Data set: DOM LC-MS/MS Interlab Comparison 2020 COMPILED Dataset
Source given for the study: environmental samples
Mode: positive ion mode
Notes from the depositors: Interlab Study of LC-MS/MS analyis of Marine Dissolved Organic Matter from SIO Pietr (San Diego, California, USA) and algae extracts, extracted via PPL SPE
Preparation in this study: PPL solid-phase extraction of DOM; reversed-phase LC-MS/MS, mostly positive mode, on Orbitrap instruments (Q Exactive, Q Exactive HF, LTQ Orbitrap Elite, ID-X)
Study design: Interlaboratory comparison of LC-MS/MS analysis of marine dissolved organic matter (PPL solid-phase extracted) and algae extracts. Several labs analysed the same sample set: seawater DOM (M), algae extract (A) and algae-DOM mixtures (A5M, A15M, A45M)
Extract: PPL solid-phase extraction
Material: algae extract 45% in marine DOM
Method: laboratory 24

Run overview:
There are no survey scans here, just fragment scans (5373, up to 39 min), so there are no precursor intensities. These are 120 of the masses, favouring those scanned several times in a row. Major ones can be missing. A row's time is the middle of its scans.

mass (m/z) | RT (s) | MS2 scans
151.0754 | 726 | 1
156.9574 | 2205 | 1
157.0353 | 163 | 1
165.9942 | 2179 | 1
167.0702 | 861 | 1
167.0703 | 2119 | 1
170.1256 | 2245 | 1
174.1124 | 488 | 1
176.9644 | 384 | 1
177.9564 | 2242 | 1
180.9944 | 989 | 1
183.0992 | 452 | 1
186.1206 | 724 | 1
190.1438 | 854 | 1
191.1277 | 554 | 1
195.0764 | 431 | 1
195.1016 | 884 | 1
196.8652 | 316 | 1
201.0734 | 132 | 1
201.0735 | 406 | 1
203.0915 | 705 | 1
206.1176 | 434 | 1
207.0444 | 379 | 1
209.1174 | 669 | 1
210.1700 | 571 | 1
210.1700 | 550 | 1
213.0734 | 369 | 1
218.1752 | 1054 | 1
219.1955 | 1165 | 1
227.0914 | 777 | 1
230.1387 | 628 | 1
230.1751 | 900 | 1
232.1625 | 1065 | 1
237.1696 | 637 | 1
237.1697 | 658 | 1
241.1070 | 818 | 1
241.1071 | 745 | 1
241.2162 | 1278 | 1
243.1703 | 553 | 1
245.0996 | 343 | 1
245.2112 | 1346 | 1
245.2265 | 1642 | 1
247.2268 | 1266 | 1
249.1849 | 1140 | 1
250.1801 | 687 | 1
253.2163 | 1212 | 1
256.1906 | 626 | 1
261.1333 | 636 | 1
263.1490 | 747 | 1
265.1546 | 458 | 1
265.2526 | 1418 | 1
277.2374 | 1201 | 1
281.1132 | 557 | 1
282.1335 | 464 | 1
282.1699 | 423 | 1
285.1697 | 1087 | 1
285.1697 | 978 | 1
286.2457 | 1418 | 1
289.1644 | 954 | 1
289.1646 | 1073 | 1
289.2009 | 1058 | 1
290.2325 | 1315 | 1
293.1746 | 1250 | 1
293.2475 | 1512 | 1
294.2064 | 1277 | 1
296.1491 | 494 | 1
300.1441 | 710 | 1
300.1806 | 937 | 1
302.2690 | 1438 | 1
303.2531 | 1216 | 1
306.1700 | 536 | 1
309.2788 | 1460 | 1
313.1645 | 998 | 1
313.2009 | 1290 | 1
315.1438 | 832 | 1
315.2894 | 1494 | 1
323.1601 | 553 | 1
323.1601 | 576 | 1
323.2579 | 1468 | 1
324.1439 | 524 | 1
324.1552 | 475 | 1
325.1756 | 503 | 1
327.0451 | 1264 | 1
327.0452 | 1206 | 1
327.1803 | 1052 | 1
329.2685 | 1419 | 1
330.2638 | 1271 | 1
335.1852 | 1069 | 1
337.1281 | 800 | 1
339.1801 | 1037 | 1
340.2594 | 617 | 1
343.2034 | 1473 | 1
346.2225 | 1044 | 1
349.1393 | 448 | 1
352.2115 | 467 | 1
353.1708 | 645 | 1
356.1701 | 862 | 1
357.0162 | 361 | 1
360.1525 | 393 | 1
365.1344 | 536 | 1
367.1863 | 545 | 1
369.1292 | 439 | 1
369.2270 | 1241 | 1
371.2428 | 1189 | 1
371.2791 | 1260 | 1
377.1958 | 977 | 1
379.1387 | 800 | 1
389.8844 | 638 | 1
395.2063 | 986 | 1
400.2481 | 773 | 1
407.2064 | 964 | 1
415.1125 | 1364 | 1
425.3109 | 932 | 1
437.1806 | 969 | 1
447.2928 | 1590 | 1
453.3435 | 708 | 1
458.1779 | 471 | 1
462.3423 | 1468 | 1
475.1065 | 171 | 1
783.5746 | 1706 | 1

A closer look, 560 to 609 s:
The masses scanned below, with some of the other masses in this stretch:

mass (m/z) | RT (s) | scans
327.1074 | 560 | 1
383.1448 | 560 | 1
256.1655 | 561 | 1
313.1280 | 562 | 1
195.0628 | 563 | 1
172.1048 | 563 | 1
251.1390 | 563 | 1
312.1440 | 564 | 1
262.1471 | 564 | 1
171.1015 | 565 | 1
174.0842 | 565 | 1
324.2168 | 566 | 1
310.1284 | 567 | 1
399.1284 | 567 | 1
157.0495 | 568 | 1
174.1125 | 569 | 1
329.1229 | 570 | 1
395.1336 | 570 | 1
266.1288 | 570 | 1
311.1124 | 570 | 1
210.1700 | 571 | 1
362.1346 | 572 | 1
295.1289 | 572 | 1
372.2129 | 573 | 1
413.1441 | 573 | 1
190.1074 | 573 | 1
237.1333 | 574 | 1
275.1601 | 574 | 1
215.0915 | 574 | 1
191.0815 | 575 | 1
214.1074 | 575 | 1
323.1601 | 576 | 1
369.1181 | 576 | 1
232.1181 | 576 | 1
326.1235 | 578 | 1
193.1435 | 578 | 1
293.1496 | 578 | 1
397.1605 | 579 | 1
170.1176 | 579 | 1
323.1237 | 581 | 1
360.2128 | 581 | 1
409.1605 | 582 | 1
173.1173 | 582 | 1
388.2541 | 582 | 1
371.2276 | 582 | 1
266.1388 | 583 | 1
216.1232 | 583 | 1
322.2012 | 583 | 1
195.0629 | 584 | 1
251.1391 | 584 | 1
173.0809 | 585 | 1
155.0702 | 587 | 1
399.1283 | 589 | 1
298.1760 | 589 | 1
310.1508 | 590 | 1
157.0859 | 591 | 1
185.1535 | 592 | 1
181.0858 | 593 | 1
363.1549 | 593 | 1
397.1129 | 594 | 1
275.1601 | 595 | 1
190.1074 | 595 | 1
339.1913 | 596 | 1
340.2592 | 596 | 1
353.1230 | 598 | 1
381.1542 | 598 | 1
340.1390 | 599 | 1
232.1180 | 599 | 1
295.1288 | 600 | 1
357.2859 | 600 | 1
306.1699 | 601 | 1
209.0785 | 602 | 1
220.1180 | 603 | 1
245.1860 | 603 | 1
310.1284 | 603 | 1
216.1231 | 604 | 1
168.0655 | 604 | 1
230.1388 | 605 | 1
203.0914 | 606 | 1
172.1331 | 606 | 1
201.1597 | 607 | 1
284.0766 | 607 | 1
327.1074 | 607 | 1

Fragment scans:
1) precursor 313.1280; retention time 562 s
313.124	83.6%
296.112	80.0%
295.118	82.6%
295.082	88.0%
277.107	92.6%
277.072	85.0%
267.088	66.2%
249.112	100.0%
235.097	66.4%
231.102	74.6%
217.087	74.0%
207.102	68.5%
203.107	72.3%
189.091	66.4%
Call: Ion C15H21O7+, likely [M+H]+ of C15H20O7; structure open.
Annotated peaks: 295.118: C15H19O6+ (H2O lost) | 277.107: C15H17O5+ (2 H2O lost) | 249.112: C14H17O4+ (CH2O2 + H2O lost) | 235.097: C13H15O4+ (C2H6O3 lost) | 231.102: C14H15O3+ | 217.087: C13H13O3+ | 207.102: C12H15O3+ (C3H6O4 lost) | 203.107: C13H15O2+ (C2H6O5 lost) | 189.091: C12H13O2+ (C3H8O5 lost)

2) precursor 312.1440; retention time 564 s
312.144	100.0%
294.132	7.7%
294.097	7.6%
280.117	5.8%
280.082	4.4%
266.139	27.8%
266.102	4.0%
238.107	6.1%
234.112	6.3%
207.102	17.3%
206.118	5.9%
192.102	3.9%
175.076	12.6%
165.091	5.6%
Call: Ion C15H22NO6+, likely [M+H]+ of C15H21NO6; structure open.
Structure candidates for C15H21NO6 [M+H]+, most likely first: Domoic acid, CC(=CC=CC(C)C(=O)O)C1CNC(C(=O)O)C1CC(=O)O (0.22) | other (0.78)
Annotated peaks: 312.144: precursor | 266.139: C14H20NO4+ (CH2O2 lost) | 266.102: C13H16NO5+ (C2H6O lost) | 238.107: C12H16NO4+ (C3H6O2 lost) | 234.112: C13H16NO3+ (C2H6O3 lost) | 207.102: C12H15O3+ (C3H7NO3 lost) | 206.118: C12H16NO2+ (C3H6O4 lost) | 192.102: C11H14NO2+ (C4H8O4 lost) | 175.076: C11H11O2+ (C4H11NO4 lost) | 165.091: C10H13O2+ (C5H9NO4 lost)

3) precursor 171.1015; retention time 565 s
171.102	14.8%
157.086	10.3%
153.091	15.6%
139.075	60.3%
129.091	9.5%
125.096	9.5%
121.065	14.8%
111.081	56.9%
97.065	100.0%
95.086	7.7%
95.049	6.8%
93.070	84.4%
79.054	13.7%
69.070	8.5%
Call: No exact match. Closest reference: Methyl jasmonate, CCC=CCC1C(=O)CCC1CC(=O)OC ([M+H]+ 225.1485), shifted by -54.0470 (-C4H6). (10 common, 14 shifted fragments) That gives C9H14O3 ([M+H]+). Treat the relationship as a lead only.
Annotated peaks: 171.102: precursor | 153.091: C9H13O2+ (H2O lost) | 139.075: C8H11O2+ (CH4O lost) | 121.065: C8H9O+ | 111.081: C7H11O+ (C2H4O2 lost) | 97.065: C6H9O+ (C3H6O2 lost) | 95.086: C7H11+ (C2H4O3 lost) | 95.049: C6H7O+ (C3H8O2 lost) | 93.070: C7H9+ (C2H6O3 lost) | 79.054: C6H7+ (C3H8O3 lost) | 69.070: C5H9+ (C4H6O3 lost)

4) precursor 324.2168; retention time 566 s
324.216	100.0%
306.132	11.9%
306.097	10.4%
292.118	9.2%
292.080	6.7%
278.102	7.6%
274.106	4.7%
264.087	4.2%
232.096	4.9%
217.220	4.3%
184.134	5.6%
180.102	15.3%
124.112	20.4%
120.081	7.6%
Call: Ion C18H30NO4+, likely [M+H]+ of C18H29NO4; structure open.

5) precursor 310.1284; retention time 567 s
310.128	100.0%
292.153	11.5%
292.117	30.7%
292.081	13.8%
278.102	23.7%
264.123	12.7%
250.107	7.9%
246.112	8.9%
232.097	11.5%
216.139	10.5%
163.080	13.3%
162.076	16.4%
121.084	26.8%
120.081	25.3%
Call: Ion C15H20NO6+, likely [M+H]+ of C15H19NO6; structure open.
Structure candidates for C15H19NO6 [M+H]+, most likely first: O=C(O)CCCC(NC(Cc1ccccc1)C(=O)O)C(=O)O (in silico) (0.12) | CC(=O)OC(C)C(NC(Cc1ccccc1)C(=O)O)C(=O)O (0.08) | other (0.80)
Annotated peaks: 310.128: precursor | 292.117: C15H18NO5+ (H2O lost) | 278.102: C14H16NO5+ (CH4O lost) | 264.123: C14H18NO4+ (CH2O2 lost) | 250.107: C13H16NO4+ (C2H4O2 lost) | 246.112: C14H16NO3+ (CH2O2 + H2O lost) | 232.097: C13H14NO3+ (C2H6O3 lost) | 162.076: C6H12NO4+ (C9H8O2 lost) | 120.081: C8H10N+ (C7H10O6 lost)

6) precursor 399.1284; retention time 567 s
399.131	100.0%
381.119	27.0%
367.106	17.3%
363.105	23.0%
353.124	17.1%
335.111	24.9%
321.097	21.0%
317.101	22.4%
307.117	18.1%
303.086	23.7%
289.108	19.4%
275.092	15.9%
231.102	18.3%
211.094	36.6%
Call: Ion C18H23O10+, likely [M+H]+ of C18H22O10; structure open.
Annotated peaks: 399.131: precursor | 381.119: C18H21O9+ (H2O lost) | 353.124: C17H21O8+ (CH2O2 lost) | 321.097: C16H17O7+ (C2H6O3 lost) | 307.117: C16H19O6+ (C2H4O4 lost) | 303.086: C16H15O6+ | 289.108: C16H17O5+ (C2H6O5 lost) | 275.092: C15H15O5+ (C3H8O5 lost) | 231.102: C14H15O3+ (C4H8O7 lost)

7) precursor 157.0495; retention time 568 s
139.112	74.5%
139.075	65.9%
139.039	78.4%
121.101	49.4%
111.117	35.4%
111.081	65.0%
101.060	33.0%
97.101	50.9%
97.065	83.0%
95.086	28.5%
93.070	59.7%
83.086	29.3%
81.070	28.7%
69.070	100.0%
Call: Best ion formula, uncertain: C7H9O4+. The call may need more than this one scan.

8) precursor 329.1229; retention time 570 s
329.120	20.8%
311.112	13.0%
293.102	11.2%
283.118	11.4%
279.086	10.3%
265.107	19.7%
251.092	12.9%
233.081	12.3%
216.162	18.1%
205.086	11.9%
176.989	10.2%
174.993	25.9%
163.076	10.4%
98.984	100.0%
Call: Ion C15H21O8+, likely [M+H]+ of C15H20O8; structure open.

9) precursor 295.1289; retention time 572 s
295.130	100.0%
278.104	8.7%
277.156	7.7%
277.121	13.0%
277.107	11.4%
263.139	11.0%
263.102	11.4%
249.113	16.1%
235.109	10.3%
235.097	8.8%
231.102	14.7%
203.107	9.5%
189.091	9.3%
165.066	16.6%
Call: Ion C14H19N2O5+, likely [M+H]+ of C14H18N2O5; structure open.
Structure candidates for C14H18N2O5 [M+H]+, most likely first: NC(=O)CCC(NC(Cc1ccccc1)C(=O)O)C(=O)O (0.20) | other (0.80)
Annotated peaks: 295.130: precursor | 263.102: C13H15N2O4+ (CH4O lost) | 235.109: C12H15N2O3+ (C2H4O2 lost) | 235.097: C13H15O4+ (CH4N2O lost) | 203.107: C13H15O2+ (CH4N2O3 lost) | 189.091: C12H13O2+ (C2H6N2O3 lost) | 165.066: C8H9N2O2+ (C6H10O3 lost)

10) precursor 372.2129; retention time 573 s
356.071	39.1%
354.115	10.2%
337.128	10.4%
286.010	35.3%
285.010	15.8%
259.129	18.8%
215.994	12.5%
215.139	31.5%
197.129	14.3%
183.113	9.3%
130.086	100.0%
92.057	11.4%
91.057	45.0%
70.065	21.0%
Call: Ion C17H30N3O6+, likely [M+H]+ of C17H29N3O6; structure open.
Annotated peaks: 259.129: C11H19N2O5+ (C6H11NO lost) | 215.139: C10H19N2O3+ (C7H11NO3 lost) | 197.129: C10H17N2O2+ (C7H13NO4 lost) | 183.113: C9H15N2O2+ (C8H15NO4 lost) | 130.086: C6H12NO2+ | 70.065: C4H8N+

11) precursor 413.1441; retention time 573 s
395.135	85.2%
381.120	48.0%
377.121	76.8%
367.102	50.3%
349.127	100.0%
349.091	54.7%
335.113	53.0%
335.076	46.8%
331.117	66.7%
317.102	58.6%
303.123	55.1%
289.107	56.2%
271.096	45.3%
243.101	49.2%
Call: Ion C19H25O10+, likely [M+H]+ of C19H24O10; structure open.
Annotated peaks: 367.102: C17H19O9+ (C2H6O lost) | 349.091: C17H17O8+ | 335.113: C17H19O7+ (C2H6O3 lost) | 335.076: C16H15O8+ | 331.117: C18H19O6+ | 317.102: C17H17O6+ | 303.123: C17H19O5+ (C2H6O5 lost) | 289.107: C16H17O5+ (C3H8O5 lost) | 271.096: C16H15O4+ | 243.101: C15H15O3+ (C4H10O7 lost)

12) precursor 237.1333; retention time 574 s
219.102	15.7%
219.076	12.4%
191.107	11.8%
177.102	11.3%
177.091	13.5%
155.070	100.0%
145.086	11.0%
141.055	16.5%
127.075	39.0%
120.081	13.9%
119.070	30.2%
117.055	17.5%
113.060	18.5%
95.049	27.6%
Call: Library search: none. Ranked ion formulas (unconfirmed): C10H21O6+, score 0.29. Small ions: 145.086 C7H13O3+, 120.081 C8H10N+, 119.070 C5H11O3+, 117.055 C5H9O3+.

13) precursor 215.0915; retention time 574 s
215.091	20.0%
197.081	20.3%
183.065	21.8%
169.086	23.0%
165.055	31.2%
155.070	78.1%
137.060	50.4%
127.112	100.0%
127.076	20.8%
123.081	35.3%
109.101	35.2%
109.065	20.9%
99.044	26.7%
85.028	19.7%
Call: Ion formula C10H15O5+; adduct and structure open.
Annotated peaks: 215.091: precursor | 197.081: C10H13O4+ (H2O lost) | 183.065: C9H11O4+ (CH4O lost) | 169.086: C9H13O3+ (CH2O2 lost) | 165.055: C9H9O3+ | 155.070: C8H11O3+ (C2H4O2 lost) | 137.060: C8H9O2+ (C2H6O3 lost) | 127.112: C8H15O+ (C2O4 lost) | 127.076: C7H11O2+ (C3H4O3 lost) | 123.081: C8H11O+ (C2H4O4 lost) | 109.101: C8H13+ (C2H2O5 lost) | 109.065: C7H9O+ (C3H6O4 lost) | 99.044: C5H7O2+ (C5H8O3 lost) | 85.028: C4H5O2+ (C6H10O3 lost)

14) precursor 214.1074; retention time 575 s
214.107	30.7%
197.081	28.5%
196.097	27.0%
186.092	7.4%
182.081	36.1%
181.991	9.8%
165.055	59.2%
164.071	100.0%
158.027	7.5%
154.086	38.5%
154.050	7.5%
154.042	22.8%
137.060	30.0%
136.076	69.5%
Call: Ion C10H16NO4+, likely [M+H]+ of C10H15NO4; structure open.
Annotated peaks: 214.107: precursor | 197.081: C10H13O4+ (NH3 lost) | 196.097: C10H14NO3+ (H2O lost) | 182.081: C9H12NO3+ (CH4O lost) | 165.055: C9H9O3+ | 164.071: C9H10NO2+ | 154.086: C8H12NO2+ (C2H4O2 lost) | 154.050: C7H8NO3+ (C3H8O lost) | 137.060: C8H9O2+ (C2H7NO2 lost) | 136.076: C8H10NO+ (C2H6O3 lost)

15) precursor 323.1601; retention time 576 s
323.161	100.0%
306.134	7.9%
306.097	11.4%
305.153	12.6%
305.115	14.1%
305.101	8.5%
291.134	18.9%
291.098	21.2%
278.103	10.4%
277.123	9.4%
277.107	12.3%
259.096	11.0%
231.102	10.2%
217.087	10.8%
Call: Ion formula C16H23N2O5+; adduct and structure open. This scan alone may not settle the call.
Annotated peaks: 323.161: precursor | 306.134: C16H20NO5+ (NH3 lost) | 291.134: C15H19N2O4+ (CH4O lost) | 278.103: C14H16NO5+ (C2H7N lost) | 277.107: C15H17O5+ (CH6N2 lost) | 259.096: C15H15O4+ | 231.102: C14H15O3+ (C2H8N2O2 lost) | 217.087: C13H13O3+ (C3H10N2O2 lost)

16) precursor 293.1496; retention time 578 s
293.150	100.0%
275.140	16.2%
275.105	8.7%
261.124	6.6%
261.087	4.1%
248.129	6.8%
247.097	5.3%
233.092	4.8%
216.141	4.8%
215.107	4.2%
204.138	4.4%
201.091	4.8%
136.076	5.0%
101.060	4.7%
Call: Ion C15H21N2O4+, likely [M+H]+ of C15H20N2O4; structure open.
Structure candidates for C15H20N2O4 [M+H]+, most likely first: Bripiodionen, CC(C)C1OC(=C2C(=O)C(CC(N)=O)N=C2O)C=CC1C (0.40) | Epiderstatin, CC1CC(C)C(O)=NC1=CC(=O)CC1CC(=O)N=C(O)C1 (0.17) | other (0.43)
Annotated peaks: 293.150: precursor | 261.124: C14H17N2O3+ (CH4O lost) | 248.129: C14H18NO3+ (CH3NO lost) | 247.097: C14H15O4+ (CH6N2 lost) | 233.092: C12H13N2O3+ (C3H8O lost) | 215.107: C14H15O2+ (CH6N2O2 lost) | 204.138: C13H18NO+ (C2H3NO3 lost) | 201.091: C13H13O2+ (C2H8N2O2 lost) | 136.076: C8H10NO+ (C7H11NO3 lost) | 101.060: C5H9O2+ (C10H12N2O2 lost)

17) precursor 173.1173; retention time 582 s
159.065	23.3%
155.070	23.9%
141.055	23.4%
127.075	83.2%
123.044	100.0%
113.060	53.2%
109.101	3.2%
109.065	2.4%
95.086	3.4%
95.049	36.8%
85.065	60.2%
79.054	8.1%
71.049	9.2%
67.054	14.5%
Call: Ion C9H17O3+, likely [M+H]+ of C9H16O3; structure open.
Annotated peaks: 127.075: C7H11O2+ (C2H6O lost) | 113.060: C6H9O2+ (C3H8O lost) | 95.049: C6H7O+ | 85.065: C5H9O+ (C4H8O2 lost) | 79.054: C6H7+ | 71.049: C4H7O+ (C5H10O2 lost) | 67.054: C5H7+ (C4H10O3 lost)

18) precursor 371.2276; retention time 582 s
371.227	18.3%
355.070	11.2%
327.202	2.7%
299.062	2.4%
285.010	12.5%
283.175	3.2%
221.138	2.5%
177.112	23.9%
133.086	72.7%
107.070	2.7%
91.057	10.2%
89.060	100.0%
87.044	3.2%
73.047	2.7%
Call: [M+H]+ of C16H34O9: Octaethylene glycol, OCCOCCOCCOCCOCCOCCOCCOCCO.
Structure candidates for C16H34O9 [M+H]+, most likely first: Octaethylene glycol, OCCOCCOCCOCCOCCOCCOCCOCCO (0.90) | other (0.10)
Annotated peaks: 371.227: precursor | 177.112: C8H17O4+ (*CCOCCOCCOCCO) | 133.086: C6H13O3+ (*CCOCCOCCO) | 89.060: C4H9O2+ (*CCOCCO)

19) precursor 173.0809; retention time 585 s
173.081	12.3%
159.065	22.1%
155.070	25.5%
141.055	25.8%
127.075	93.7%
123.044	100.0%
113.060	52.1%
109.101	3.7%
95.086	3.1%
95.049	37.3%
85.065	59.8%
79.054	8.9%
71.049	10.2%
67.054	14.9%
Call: Ion formula C8H13O4+; adduct and structure open.
Annotated peaks: 173.081: precursor | 159.065: C7H11O4+ (CH2 lost) | 155.070: C8H11O3+ (H2O lost) | 141.055: C7H9O3+ (CH4O lost) | 127.075: C7H11O2+ (CH2O2 lost) | 123.044: C7H7O2+ | 113.060: C6H9O2+ (C2H4O2 lost) | 95.049: C6H7O+ (C2H6O3 lost) | 85.065: C5H9O+ (C3H4O3 lost) | 79.054: C6H7+ (C2H6O4 lost) | 71.049: C4H7O+ (C4H6O3 lost) | 67.054: C5H7+ (C3H6O4 lost)

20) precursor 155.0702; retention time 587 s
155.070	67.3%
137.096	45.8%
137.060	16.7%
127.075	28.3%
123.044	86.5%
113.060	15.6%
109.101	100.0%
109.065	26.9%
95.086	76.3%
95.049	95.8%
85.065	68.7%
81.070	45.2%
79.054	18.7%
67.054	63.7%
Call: Ion C8H11O3+, likely [M+H]+ of C8H10O3; structure open.
Annotated peaks: 155.070: precursor | 137.060: C8H9O2+ (H2O lost) | 127.075: C7H11O2+ (CO lost) | 123.044: C7H7O2+ (CH4O lost) | 113.060: C6H9O2+ (C2H2O lost) | 109.065: C7H9O+ (CH2O2 lost) | 95.049: C6H7O+ (C2H4O2 lost) | 85.065: C5H9O+ (C3H2O2 lost) | 81.070: C6H9+ (C2H2O3 lost) | 79.054: C6H7+ (C2H4O3 lost) | 67.054: C5H7+ (C3H4O3 lost)

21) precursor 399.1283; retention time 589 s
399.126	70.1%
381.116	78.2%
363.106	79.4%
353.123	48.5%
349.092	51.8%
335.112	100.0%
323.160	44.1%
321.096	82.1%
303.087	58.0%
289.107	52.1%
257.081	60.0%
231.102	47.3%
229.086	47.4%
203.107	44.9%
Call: Ion C18H23O10+, likely [M+H]+ of C18H22O10; structure open.
Annotated peaks: 399.126: precursor | 353.123: C17H21O8+ (CH2O2 lost) | 349.092: C17H17O8+ | 335.112: C17H19O7+ (CH2O2 + H2O lost) | 303.087: C16H15O6+ | 289.107: C16H17O5+ (C2H6O5 lost) | 257.081: C15H13O4+ | 231.102: C14H15O3+ (C4H8O7 lost) | 229.086: C14H13O3+ (C4H10O7 lost) | 203.107: C13H15O2+ (C5H8O8 lost)

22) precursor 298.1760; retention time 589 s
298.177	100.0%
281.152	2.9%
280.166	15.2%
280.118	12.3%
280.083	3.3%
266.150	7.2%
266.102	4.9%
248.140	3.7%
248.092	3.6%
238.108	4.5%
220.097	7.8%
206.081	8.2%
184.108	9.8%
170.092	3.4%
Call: Best ion formula, uncertain: C14H24N3O4+. This ion alone may not settle the call.
Annotated peaks: 298.177: precursor | 280.166: C14H22N3O3+ (H2O lost) | 266.150: C13H20N3O3+ (CH4O lost) | 248.140: C13H18N3O2+ | 238.108: C12H16NO4+ (C2H8N2 lost) | 220.097: C12H14NO3+ | 206.081: C11H12NO3+ | 184.108: C8H14N3O2+ (C6H10O2 lost) | 170.092: C7H12N3O2+ (C7H12O2 lost)

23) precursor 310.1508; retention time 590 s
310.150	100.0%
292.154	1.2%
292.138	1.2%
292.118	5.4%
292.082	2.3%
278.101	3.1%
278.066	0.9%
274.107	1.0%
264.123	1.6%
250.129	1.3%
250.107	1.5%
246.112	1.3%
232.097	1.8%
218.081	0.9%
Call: Probably not a sample metabolite as such: calcium adduct ion, CaC15H28NOS+.

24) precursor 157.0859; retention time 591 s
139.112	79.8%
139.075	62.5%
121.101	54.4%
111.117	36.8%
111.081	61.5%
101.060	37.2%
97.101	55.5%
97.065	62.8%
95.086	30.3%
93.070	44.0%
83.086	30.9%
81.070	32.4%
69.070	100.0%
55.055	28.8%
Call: Ion C8H13O3+, likely [M+H]+ of C8H12O3; structure open.
Annotated peaks: 139.075: C8H11O2+ (H2O lost) | 111.081: C7H11O+ (CH2O2 lost) | 101.060: C5H9O2+ (C3H4O lost) | 97.065: C6H9O+ (C2H4O2 lost) | 95.086: C7H11+ (CH2O3 lost) | 93.070: C7H9+ (CH2O2 + H2O lost) | 83.086: C6H11+ (C2H2O3 lost) | 81.070: C6H9+ (C2H4O3 lost) | 69.070: C5H9+ (C3H4O3 lost) | 55.055: C4H7+ (C4H6O3 lost)

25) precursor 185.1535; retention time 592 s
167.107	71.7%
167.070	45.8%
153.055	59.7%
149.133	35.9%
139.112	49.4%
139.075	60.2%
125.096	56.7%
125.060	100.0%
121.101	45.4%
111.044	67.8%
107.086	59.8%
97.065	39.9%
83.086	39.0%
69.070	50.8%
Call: Ion C11H21O2+, likely [M+H]+ of C11H20O2; structure open.
Annotated peaks: 149.133: C11H17+ (2 H2O lost) | 139.112: C9H15O+ (C2H6O lost) | 125.096: C8H13O+ (C3H8O lost) | 121.101: C9H13+ | 107.086: C8H11+ | 97.065: C6H9O+ (C5H12O lost) | 83.086: C6H11+ (C5H10O2 lost) | 69.070: C5H9+ (C6H12O2 lost)

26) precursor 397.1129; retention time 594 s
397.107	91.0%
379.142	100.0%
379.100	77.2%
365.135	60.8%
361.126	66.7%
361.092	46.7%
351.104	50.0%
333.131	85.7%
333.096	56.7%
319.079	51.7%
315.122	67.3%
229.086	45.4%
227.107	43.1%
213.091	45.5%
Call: Ion C18H21O10+, likely [M+H]+ of C18H20O10; structure open.
Annotated peaks: 361.092: C18H17O8+ (2 H2O lost) | 333.096: C17H17O7+ (CH2O2 + H2O lost) | 229.086: C14H13O3+ (C4H8O7 lost) | 227.107: C15H15O2+ (C3H6O8 lost) | 213.091: C14H13O2+ (C4H8O8 lost)

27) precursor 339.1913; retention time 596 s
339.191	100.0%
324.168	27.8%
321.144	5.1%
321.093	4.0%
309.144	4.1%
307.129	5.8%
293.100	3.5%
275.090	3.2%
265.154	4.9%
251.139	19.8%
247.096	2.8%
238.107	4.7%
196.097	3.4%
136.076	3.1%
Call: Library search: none. Ranked ion formulas (unconfirmed): C17H27N2O5+, score 0.35. Small ions: 136.076 C8H10NO+.

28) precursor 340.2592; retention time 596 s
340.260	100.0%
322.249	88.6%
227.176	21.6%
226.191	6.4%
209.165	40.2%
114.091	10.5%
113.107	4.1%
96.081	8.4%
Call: Ion formula C18H34N3O3+; adduct and structure open. Class: Lactams.
Annotated peaks: 340.260: precursor | 322.249: C18H32N3O2+ (H2O lost) | 227.176: C12H23N2O2+ (C6H11NO lost) | 226.191: C12H24N3O+ (C6H10O2 lost) | 209.165: C12H21N2O+ (C6H13NO2 lost) | 114.091: C6H12NO+ | 113.107: C6H13N2+ | 96.081: C6H10N+

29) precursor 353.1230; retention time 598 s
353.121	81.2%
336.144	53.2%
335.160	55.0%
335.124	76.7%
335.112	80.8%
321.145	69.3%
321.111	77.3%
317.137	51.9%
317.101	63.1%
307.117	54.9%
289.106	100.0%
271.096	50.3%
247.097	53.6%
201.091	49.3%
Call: Ion C17H21O8+, likely [M+H]+ of C17H20O8; structure open.
Annotated peaks: 353.121: precursor | 335.112: C17H19O7+ (H2O lost) | 317.101: C17H17O6+ (2 H2O lost) | 307.117: C16H19O6+ (CH2O2 lost) | 271.096: C16H15O4+ | 247.097: C14H15O4+ (C3H6O4 lost) | 201.091: C13H13O2+ (C4H8O6 lost)

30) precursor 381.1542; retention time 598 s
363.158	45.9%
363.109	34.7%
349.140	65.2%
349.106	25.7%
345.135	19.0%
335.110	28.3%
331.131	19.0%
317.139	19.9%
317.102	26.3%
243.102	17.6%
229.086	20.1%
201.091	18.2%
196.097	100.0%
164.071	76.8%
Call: Probably not a sample metabolite as such: calcium adduct ion, CaC14H28N3O5Na+.

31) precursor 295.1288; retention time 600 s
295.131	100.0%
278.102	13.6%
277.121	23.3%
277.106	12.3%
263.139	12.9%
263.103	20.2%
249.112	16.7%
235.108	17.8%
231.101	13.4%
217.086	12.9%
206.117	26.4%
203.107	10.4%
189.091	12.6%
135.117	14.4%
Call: [M+H]+ of C14H18N2O5; probably Aspartame, COC(=O)C(Cc1ccccc1)NC(=O)C(N)CC(=O)O or a near isomer.
Annotated peaks: 295.131: precursor | 278.102: C14H16NO5+ (NH3 lost) | 263.103: C13H15N2O4+ (CH4O lost) | 235.108: C12H15N2O3+ (C2H4O2 lost) | 217.086: C13H13O3+ (CH6N2O2 lost) | 206.117: C12H16NO2+ (C2H3NO3 lost) | 203.107: C13H15O2+ (CH4N2O3 lost) | 189.091: C12H13O2+ (C2H6N2O3 lost) | 135.117: C10H15+ (C4H4N2O5 lost)

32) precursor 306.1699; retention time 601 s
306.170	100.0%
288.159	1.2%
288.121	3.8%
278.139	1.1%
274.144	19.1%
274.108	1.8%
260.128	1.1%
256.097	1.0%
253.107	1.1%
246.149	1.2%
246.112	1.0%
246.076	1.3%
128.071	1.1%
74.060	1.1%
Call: Ion C17H24NO4+, likely [M+H]+ of C17H23NO4; structure open.
Annotated peaks: 306.170: precursor | 288.159: C17H22NO3+ (H2O lost) | 278.139: C15H20NO4+ (C2H4 lost) | 274.144: C16H20NO3+ (CH4O lost) | 260.128: C15H18NO3+ (C2H6O lost) | 246.149: C15H20NO2+ (C2H4O2 lost) | 246.112: C14H16NO3+ (C3H8O lost) | 128.071: C6H10NO2+ (C11H14O2 lost) | 74.060: C3H8NO+

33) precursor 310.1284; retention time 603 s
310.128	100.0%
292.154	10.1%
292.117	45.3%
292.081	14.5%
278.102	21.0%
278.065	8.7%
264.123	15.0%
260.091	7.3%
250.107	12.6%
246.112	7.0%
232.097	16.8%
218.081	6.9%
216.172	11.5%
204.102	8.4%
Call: Ion C15H20NO6+, likely [M+H]+ of C15H19NO6; structure open.
Annotated peaks: 310.128: precursor | 278.102: C14H16NO5+ (CH4O lost) | 264.123: C14H18NO4+ (CH2O2 lost) | 260.091: C14H14NO4+ | 250.107: C13H16NO4+ (C2H4O2 lost) | 246.112: C14H16NO3+ (CH2O2 + H2O lost) | 232.097: C13H14NO3+ (C2H6O3 lost) | 218.081: C12H12NO3+ (C3H8O3 lost) | 204.102: C12H14NO2+ (C3H6O4 lost)

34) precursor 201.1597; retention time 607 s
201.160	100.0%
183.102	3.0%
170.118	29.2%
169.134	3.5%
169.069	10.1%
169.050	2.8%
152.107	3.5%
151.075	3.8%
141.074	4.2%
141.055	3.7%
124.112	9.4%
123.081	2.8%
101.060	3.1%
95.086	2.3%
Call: Best ion formula, uncertain: C10H21N2O2+.
Annotated peaks: 201.160: precursor | 170.118: C9H16NO2+ (CH5N lost) | 169.134: C9H17N2O+ (CH4O lost) | 152.107: C9H14NO+ | 124.112: C8H14N+ (C2H7NO2 lost) | 123.081: C8H11O+ | 101.060: C5H9O2+ (C5H12N2 lost) | 95.086: C7H11+ (C3H10N2O2 lost)

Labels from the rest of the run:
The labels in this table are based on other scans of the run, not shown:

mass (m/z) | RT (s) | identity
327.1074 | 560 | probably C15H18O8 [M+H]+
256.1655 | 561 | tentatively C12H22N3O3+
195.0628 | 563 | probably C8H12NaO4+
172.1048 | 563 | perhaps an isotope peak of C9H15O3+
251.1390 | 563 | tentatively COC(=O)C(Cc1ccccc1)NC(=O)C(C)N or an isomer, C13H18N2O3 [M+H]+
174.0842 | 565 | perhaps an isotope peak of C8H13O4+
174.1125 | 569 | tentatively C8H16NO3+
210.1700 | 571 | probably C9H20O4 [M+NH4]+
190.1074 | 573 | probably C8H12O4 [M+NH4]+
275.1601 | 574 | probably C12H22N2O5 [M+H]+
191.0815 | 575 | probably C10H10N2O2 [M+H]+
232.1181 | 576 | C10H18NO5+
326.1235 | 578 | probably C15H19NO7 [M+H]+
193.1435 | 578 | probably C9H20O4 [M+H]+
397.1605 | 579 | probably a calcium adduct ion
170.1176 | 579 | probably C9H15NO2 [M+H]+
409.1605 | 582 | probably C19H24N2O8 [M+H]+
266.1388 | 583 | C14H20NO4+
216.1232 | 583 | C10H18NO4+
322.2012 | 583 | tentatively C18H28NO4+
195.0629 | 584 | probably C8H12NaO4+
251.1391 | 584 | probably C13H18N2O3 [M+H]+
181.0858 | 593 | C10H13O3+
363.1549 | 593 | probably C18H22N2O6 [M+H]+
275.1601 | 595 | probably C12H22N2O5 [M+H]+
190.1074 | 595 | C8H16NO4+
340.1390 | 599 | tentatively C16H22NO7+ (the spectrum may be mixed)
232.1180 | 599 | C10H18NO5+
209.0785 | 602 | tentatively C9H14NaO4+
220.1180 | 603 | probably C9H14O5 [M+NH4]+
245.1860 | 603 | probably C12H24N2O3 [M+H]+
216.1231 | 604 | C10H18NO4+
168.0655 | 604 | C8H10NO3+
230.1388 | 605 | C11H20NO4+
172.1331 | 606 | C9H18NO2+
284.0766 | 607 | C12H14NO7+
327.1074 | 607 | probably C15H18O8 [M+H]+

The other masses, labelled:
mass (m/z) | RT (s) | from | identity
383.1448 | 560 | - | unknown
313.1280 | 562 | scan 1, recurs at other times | probably C15H20O7 [M+H]+ (perhaps background, or a peak's tail)
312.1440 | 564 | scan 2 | probably C15H21NO6 [M+H]+
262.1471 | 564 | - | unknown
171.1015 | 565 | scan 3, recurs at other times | probably C9H14O3 [M+H]+ (perhaps background, or a peak's tail)
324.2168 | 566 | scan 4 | probably C18H29NO4 [M+H]+
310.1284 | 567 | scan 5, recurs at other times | probably C15H19NO6 [M+H]+ (perhaps background, or a peak's tail)
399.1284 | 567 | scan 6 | probably C18H22O10 [M+H]+
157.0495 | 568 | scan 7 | tentatively C7H9O4+
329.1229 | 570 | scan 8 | probably C15H20O8 [M+H]+
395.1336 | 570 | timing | probably [M+H-H2O]+ of the molecule that gives 413.1441 (C19H24O10)
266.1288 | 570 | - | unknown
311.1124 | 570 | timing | probably [M+H-H2O]+ of the molecule that gives 329.1229 (C15H20O8)
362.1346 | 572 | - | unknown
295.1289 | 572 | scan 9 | probably C14H18N2O5 [M+H]+
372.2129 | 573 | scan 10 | probably C17H29N3O6 [M+H]+
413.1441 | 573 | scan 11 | probably C19H24O10 [M+H]+
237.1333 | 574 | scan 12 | unknown
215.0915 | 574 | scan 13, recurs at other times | C10H15O5+ (perhaps background, or a peak's tail)
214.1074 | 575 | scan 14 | probably C10H15NO4 [M+H]+
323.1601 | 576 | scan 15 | probably C16H23N2O5+
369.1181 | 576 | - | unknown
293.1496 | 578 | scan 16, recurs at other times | probably C15H20N2O4 [M+H]+ (perhaps background, or a peak's tail)
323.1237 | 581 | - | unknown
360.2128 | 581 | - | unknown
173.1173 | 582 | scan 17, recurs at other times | probably C9H16O3 [M+H]+ (perhaps background, or a peak's tail)
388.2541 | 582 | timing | probably [M+NH4]+ of the molecule that gives 371.2276 (Octaethylene glycol), usually a lab contaminant
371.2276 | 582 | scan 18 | Octaethylene glycol, C16H34O9 [M+H]+, usually a lab contaminant
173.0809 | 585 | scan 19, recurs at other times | C8H13O4+ (perhaps background, or a peak's tail)
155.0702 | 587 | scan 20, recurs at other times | probably C8H10O3 [M+H]+ (perhaps background, or a peak's tail)
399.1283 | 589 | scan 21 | probably C18H22O10 [M+H]+
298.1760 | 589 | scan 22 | tentatively C14H24N3O4+
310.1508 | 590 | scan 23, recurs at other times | probably a calcium adduct ion (perhaps background, or a peak's tail)
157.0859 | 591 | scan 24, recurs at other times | probably C8H12O3 [M+H]+ (perhaps background, or a peak's tail)
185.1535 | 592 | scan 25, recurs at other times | probably C11H20O2 [M+H]+ (perhaps background, or a peak's tail)
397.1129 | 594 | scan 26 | probably C18H20O10 [M+H]+
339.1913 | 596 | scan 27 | unknown
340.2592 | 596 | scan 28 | C18H34N3O3+
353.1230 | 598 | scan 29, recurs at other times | probably C17H20O8 [M+H]+ (perhaps background, or a peak's tail)
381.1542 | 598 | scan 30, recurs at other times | probably a calcium adduct ion (perhaps background, or a peak's tail)
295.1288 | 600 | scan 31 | likely Aspartame or an isomer, C14H18N2O5 [M+H]+
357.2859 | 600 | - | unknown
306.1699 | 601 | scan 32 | probably C17H23NO4 [M+H]+
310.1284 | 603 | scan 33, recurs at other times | probably C15H19NO6 [M+H]+ (perhaps background, or a peak's tail)
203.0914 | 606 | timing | probably [M+H]+ of the molecule that gives 220.1180 (C9H14O5)
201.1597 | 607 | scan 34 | tentatively C10H21N2O2+

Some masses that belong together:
- At 570 s, 2 masses probably come from one molecule, C15H20O8: 329.1229 [M+H]+ and 311.1124 [M+H-H2O]+.
- At 573 s, 2 masses probably come from one molecule, C19H24O10: 413.1441 [M+H]+ and 395.1336 [M+H-H2O]+.
- At 582 s, 2 masses probably come from one molecule, Octaethylene glycol (C16H34O9), usually a lab contaminant: 371.2276 [M+H]+ and 388.2541 [M+NH4]+.
- At 603 s, 2 masses probably come from one molecule, C9H14O5: 220.1180 [M+NH4]+ and 203.0914 [M+H]+.